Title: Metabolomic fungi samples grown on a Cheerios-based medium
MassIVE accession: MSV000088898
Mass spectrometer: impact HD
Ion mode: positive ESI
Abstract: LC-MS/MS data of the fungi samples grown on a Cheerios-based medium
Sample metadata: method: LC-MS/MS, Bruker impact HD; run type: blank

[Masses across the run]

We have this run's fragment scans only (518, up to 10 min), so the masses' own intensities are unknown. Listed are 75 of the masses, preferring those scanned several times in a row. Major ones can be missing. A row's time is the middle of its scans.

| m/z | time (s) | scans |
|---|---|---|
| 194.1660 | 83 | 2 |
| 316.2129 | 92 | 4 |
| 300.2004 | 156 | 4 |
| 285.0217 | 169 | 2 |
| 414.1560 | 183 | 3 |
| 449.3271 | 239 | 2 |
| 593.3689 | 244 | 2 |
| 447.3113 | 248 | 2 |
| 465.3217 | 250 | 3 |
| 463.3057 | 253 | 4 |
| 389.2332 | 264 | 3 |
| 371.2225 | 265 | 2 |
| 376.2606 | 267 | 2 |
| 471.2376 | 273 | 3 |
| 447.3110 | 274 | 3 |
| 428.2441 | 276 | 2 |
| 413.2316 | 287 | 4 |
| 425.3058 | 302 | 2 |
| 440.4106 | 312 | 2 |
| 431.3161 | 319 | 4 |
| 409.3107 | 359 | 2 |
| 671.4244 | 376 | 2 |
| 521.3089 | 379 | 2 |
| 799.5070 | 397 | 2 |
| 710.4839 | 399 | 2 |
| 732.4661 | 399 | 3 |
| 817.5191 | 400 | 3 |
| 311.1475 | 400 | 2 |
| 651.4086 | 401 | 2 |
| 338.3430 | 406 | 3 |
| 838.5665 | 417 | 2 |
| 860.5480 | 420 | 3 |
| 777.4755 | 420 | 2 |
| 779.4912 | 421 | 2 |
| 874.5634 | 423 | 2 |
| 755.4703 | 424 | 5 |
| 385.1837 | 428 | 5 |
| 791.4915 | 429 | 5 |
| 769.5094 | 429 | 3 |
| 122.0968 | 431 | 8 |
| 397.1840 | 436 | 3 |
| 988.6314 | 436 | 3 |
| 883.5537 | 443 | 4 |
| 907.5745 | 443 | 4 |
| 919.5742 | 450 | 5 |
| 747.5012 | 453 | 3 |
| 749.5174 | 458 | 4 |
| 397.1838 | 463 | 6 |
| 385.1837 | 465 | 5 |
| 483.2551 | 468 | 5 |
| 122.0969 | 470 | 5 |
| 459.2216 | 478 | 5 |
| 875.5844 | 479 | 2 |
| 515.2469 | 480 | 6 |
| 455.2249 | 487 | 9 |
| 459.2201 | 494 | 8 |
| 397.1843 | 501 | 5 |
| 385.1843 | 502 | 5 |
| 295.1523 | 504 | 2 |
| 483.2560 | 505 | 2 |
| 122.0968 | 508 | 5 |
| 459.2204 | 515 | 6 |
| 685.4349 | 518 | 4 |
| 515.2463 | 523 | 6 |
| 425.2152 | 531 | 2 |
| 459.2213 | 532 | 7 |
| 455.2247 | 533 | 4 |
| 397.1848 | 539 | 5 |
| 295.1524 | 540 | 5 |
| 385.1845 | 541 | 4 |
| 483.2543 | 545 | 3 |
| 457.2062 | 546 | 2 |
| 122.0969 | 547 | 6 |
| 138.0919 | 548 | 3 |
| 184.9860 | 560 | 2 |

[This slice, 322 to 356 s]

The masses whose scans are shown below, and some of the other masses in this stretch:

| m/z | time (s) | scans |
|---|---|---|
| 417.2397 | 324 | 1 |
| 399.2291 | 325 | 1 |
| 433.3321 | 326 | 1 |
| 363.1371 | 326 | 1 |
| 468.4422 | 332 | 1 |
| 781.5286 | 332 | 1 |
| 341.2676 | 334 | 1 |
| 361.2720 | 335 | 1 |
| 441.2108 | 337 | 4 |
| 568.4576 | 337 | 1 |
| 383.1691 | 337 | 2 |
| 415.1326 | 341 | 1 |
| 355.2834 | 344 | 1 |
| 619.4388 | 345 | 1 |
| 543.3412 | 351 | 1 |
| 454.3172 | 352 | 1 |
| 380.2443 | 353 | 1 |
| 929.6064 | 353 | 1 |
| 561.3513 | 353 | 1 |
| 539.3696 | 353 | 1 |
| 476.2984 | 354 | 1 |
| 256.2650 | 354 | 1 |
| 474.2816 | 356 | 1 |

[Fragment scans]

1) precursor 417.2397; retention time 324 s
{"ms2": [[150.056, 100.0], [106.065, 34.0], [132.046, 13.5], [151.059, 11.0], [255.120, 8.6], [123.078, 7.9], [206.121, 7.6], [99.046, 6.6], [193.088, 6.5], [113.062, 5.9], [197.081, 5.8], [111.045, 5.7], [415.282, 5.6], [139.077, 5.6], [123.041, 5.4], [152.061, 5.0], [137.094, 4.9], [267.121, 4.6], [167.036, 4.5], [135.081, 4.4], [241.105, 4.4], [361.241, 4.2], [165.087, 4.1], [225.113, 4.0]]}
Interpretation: Ion formula probably C23H33N2O5+. Another ion of the same compound would help confirm this. Estimated probability 0.62.
Peak assignments: 106.065 = C7H8N+ | 111.045 = C6H7O2+ | 123.078 = C3H11N2O3+ | 132.046 = C8H6NO+ | 135.081 = C9H11O+ | 137.094 = C4H13N2O3+ | 139.077 = C8H11O2+ | 150.056 = C8H8NO2+ | 165.087 = C5H13N2O4+ | 193.088 = C11H13O3+ | 197.081 = C10H13O4+ | 225.113 = C12H17O4+ (C11H16N2O lost)

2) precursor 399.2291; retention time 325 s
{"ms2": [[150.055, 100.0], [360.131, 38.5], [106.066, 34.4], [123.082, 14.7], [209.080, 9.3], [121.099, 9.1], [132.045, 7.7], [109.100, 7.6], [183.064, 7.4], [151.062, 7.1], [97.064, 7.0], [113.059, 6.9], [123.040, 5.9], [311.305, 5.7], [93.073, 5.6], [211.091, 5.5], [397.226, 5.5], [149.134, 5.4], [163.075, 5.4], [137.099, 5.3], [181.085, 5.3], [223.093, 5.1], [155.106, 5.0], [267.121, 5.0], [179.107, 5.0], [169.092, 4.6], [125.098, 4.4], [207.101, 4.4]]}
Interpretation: Likely formula C23H30N2O4 ([M+H]+, ion C23H31N2O4+). Estimated probability 0.71. Class: Benzene and substituted derivatives.
Peak assignments: 97.064 = C6H9O+ | 106.066 = C7H8N+ | 113.059 = C6H9O2+ | 132.045 = C8H6NO+ | 149.134 = C11H17+ | 150.055 = C8H8NO2+ | 155.106 = C9H15O2+ | 163.075 = C10H11O2+ | 179.107 = C11H15O2+
Chance of each structure for C23H30N2O4 [M+H]+: CC(C)(C)OC(=O)Nc1ccc(Cc2ccc(NC(=O)OC(C)(C)C)cc2)cc1 0.08 | CC(C)COC(=O)Nc1ccc(Cc2ccc(NC(=O)OCC(C)C)cc2)cc1 0.06 | CCCCOC(=O)Nc1ccc(Cc2ccc(NC(=O)OCCCC)cc2)cc1 0.06 | not listed 0.80

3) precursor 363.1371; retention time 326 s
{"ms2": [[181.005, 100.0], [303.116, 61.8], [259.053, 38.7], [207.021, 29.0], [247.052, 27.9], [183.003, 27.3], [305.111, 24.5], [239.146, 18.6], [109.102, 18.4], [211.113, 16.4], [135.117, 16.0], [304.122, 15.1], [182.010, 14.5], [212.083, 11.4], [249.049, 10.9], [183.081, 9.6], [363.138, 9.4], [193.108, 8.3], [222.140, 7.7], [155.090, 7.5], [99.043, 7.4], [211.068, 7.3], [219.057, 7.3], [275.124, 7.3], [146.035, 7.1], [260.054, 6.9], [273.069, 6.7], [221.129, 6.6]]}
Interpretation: Losses from the precursor: C2H4O2 to 303.116. Fragments with one fitting formula: 135.117 C10H15+, 109.102 C8H13+.

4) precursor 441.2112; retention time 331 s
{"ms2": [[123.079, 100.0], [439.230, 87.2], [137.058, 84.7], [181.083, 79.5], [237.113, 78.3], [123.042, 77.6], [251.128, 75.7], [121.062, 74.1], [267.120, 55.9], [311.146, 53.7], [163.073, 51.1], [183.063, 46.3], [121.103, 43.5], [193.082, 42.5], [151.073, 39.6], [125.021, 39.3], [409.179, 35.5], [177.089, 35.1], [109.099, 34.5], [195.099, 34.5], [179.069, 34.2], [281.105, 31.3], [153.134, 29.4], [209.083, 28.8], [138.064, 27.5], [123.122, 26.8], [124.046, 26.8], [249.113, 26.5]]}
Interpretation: Likely formula C20H34O9 ([M+Na]+, ion C20H34NaO9+). This scan alone may not settle the call. Estimated probability 0.72.
Peak assignments: 121.062 = C6H10NaO+ | 121.103 = C9H13+ | 123.079 = C6H12NaO+ | 125.021 = C4H6NaO3+ | 151.073 = C7H12NaO2+ | 163.073 = C8H12NaO2+ | 177.089 = C9H14NaO2+ | 179.069 = C8H12NaO3+ | 183.063 = C7H12NaO4+ | 251.128 = C14H19O4+ | 267.120 = C12H20NaO5+ (C8H14O4 lost)

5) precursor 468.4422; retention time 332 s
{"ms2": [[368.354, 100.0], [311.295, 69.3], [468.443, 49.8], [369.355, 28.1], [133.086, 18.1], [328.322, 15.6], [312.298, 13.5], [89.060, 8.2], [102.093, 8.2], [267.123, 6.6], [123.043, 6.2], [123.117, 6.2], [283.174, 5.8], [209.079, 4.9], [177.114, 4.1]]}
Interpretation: Likely CCCCCCCCCCCCCCCCCC(=O)OCCN1C(C)(C)CC(O)CC1(C)C or a close isomer (C29H57NO3, [M+H]+). Estimated probability 0.73. Class: Fatty Acyls.
Peak assignments: 123.117 = C9H15+ | 311.295 = C20H39O2+ (C9H19NO lost) | 328.322 = C20H42NO2+ (C9H16O lost) | 368.354 = C23H46NO2+ (C6H12O lost) | 468.443 = C29H58NO3+ (precursor)

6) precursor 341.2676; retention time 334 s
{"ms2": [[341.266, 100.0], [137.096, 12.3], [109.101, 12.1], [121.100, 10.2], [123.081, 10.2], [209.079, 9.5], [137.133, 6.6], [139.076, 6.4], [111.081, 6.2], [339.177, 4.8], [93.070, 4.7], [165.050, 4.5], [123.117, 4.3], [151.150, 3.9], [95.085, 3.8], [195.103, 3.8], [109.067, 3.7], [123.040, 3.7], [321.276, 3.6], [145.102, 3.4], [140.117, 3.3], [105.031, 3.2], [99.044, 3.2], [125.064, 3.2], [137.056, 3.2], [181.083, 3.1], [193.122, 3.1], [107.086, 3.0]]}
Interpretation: Fragments with one fitting formula: 137.133 C10H17+, 123.117 C9H15+, 123.081 C8H11O+, 109.101 C8H13+, 107.086 C8H11+, 93.070 C7H9+.

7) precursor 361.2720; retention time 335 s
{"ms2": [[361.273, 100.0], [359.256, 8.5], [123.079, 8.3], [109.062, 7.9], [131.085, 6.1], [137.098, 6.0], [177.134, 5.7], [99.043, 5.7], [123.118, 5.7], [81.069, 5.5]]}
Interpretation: Ion formula probably C23H37O3+. This scan alone may not settle the call.

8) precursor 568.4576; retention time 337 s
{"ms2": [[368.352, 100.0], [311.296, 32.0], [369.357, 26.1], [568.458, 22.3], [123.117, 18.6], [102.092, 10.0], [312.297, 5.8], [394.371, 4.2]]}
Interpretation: Likely formula C33H61NO6 ([M+H]+, ion C33H62NO6+). Estimated probability 0.83.
Peak assignments: 102.092 = C5H12NO+ | 123.117 = C9H15+ | 311.296 = C20H39O2+ | 368.352 = C23H46NO2+ | 394.371 = C25H48NO2+ (C8H14O4 lost) | 568.458 = C33H62NO6+ (precursor)
Chance of each structure for C33H61NO6 [M+H]+: CCCCCCCCCCCCCCCCCC(=O)OCCN1C(C)(C)CC(OC(=O)CCC(=O)O)CC1(C)C (in silico) 0.21 | not listed 0.79

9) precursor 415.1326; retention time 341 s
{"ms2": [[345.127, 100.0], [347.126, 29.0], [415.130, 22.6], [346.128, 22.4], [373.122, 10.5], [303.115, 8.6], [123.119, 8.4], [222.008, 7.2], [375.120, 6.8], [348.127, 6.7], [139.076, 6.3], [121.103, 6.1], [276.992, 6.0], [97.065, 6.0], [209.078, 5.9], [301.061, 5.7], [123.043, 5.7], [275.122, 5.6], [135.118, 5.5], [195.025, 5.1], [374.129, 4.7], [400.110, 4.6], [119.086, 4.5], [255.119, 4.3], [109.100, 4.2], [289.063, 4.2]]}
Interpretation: Likely formula C23H23ClO5 ([M+H]+, ion C23H24ClO5+). Estimated probability 0.73.
Peak assignments: 97.065 = C6H9O+ | 119.086 = C9H11+ | 121.103 = C9H13+ | 135.118 = C10H15+ | 139.076 = C8H11O2+ | 255.119 = C20H15+ | 275.122 = C17H20ClO+ (C6H4O4 lost) | 276.992 = C13H6ClO5+ (C10H18 lost) | 289.063 = C16H14ClO3+ (C7H10O2 lost) | 303.115 = C18H20ClO2+ (C5H4O3 lost) | 345.127 = C20H22ClO3+ (C3H2O2 lost) | 373.122 = C21H22ClO4+ (C2H2O lost) | 415.130 = C23H24ClO5+ (precursor)
Chance of each structure for C23H23ClO5 [M+H]+: Rubrorotiorin, CCC(C)C=C(C)C=CC1=CC2=C(Cl)C(=O)C3(C)OC(=O)C(C(C)=O)=C3C2=CO1 0.35 | CCC(C)C=C(C)C=CC1=CC2=C(Cl)C3=C(C(C)=O)C(=O)OC3(C)C(=O)C2=CO1 0.16 | not listed 0.49

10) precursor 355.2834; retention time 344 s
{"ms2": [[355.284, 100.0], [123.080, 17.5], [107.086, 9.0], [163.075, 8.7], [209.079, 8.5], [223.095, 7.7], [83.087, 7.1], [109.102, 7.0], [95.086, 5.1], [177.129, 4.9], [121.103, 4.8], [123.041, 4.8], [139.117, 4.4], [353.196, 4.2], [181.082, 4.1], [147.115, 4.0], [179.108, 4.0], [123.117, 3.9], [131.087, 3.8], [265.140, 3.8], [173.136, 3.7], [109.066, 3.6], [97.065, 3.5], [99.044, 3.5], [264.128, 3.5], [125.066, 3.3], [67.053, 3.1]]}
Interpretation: The ion is C21H39O4+. This scan alone may not settle the call. Estimated probability 0.95.
Peak assignments: 83.087 = C6H11+ | 95.086 = C7H11+ | 97.065 = C6H9O+ | 99.044 = C5H7O2+ | 107.086 = C8H11+ | 109.066 = C7H9O+ | 109.102 = C8H13+ | 123.080 = C8H11O+ | 123.117 = C9H15+ | 131.087 = C10H11+ | 177.129 = C12H17O+ | 179.108 = C11H15O2+ | 355.284 = C21H39O4+ (precursor)

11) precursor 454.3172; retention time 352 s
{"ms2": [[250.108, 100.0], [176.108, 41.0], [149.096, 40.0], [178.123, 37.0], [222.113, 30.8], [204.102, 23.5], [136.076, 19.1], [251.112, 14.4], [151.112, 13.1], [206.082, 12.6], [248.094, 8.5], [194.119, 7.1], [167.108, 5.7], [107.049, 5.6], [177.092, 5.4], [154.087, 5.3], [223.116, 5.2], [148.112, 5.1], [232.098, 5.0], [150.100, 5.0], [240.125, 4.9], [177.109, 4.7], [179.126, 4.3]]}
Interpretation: Ion formula probably C25H44NO6+. Another ion of the same compound would help confirm this. Estimated probability 0.67.
Peak assignments: 107.049 = C7H7O+ | 136.076 = C8H10NO+ | 148.112 = C10H14N+ | 149.096 = C10H13O+ | 151.112 = C10H15O+ | 154.087 = C8H12NO2+ | 167.108 = C10H15O2+ | 176.108 = C11H14NO+ | 177.092 = C11H13O2+ | 178.123 = C11H16NO+ | 194.119 = C11H16NO2+ | 204.102 = C12H14NO2+ | 206.082 = C11H12NO3+ | 222.113 = C12H16NO3+ | 232.098 = C13H14NO3+ | 240.125 = C12H18NO4+ | 248.094 = C13H14NO4+

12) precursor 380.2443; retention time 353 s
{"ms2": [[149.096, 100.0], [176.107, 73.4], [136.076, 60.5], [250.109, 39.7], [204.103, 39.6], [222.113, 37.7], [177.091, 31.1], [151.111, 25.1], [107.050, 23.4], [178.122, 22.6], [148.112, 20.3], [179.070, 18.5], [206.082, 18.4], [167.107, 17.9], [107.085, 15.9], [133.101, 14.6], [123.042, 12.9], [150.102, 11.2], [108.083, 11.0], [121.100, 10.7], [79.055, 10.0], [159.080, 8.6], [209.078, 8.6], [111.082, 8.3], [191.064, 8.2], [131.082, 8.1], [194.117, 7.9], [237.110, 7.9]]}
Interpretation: Likely formula C21H33NO5 ([M+H]+, ion C21H34NO5+). Estimated probability 0.81.
Peak assignments: 79.055 = C6H7+ | 107.050 = C7H7O+ | 107.085 = C8H11+ | 133.101 = C10H13+ | 136.076 = C8H10NO+ | 148.112 = C10H14N+ | 149.096 = C10H13O+ | 167.107 = C10H15O2+ | 176.107 = C11H14NO+ | 177.091 = C11H13O2+ | 204.103 = C12H14NO2+ (C9H20O3 lost) | 206.082 = C11H12NO3+ (C10H22O2 lost) | 222.113 = C12H16NO3+ (C9H18O2 lost) | 250.109 = C13H16NO4+ (C8H18O lost)

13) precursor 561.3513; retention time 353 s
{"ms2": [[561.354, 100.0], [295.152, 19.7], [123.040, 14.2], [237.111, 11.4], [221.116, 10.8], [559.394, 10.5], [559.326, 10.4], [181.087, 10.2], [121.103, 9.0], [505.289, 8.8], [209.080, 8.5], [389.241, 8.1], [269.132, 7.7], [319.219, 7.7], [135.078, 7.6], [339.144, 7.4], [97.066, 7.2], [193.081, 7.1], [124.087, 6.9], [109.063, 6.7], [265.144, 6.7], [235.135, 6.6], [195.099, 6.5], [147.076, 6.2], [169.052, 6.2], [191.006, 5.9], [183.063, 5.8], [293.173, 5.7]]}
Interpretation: Losses from the precursor: C4H8 to 505.289. Fragments with one fitting formula: 147.076 C5H11N2O3+, 124.087 C6H10N3+, 97.066 C6H9O+.

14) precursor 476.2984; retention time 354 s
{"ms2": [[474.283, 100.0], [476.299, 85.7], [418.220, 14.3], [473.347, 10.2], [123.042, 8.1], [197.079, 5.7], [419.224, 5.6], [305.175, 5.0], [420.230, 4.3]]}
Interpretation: Ion formula probably C25H43NNaO6+. This scan alone may not settle the call.

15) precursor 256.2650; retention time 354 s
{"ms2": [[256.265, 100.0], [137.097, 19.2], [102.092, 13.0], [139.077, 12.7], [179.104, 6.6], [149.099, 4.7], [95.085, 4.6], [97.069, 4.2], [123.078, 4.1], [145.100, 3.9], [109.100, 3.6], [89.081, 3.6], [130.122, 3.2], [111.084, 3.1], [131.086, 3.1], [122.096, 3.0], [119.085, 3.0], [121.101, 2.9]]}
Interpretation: The ion is C16H34NO+. This scan alone may not settle the call.

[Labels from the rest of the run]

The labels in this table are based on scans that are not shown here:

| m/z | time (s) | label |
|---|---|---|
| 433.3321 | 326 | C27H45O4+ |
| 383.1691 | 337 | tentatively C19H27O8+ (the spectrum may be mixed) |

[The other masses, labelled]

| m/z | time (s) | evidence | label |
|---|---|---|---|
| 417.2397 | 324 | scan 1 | tentatively C23H33N2O5+ |
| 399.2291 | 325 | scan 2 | probably C23H30N2O4 [M+H]+ |
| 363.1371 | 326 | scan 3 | no label |
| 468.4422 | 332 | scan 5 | likely CCCCCCCCCCCCCCCCCC(=O)OCCN1C(C)(C)CC(O)CC1(C)C or an isomer, C29H57NO3 [M+H]+, usually a lab contaminant |
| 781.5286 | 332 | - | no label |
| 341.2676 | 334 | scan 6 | no label |
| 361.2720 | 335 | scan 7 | tentatively C23H37O3+ |
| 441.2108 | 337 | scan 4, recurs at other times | probably C20H34O9 [M+Na]+ (perhaps background, or a peak's tail) |
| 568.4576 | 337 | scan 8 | probably C33H61NO6 [M+H]+ |
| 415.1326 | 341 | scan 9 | probably C23H23ClO5 [M+H]+ |
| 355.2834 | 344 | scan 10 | probably C21H39O4+ |
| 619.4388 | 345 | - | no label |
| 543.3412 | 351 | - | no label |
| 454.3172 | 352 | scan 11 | tentatively C25H44NO6+ |
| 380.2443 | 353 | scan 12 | probably C21H33NO5 [M+H]+ |
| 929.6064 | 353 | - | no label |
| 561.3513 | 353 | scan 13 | no label |
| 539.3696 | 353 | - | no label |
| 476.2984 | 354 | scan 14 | tentatively C25H43NNaO6+ |
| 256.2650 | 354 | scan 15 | probably C16H34NO+ |
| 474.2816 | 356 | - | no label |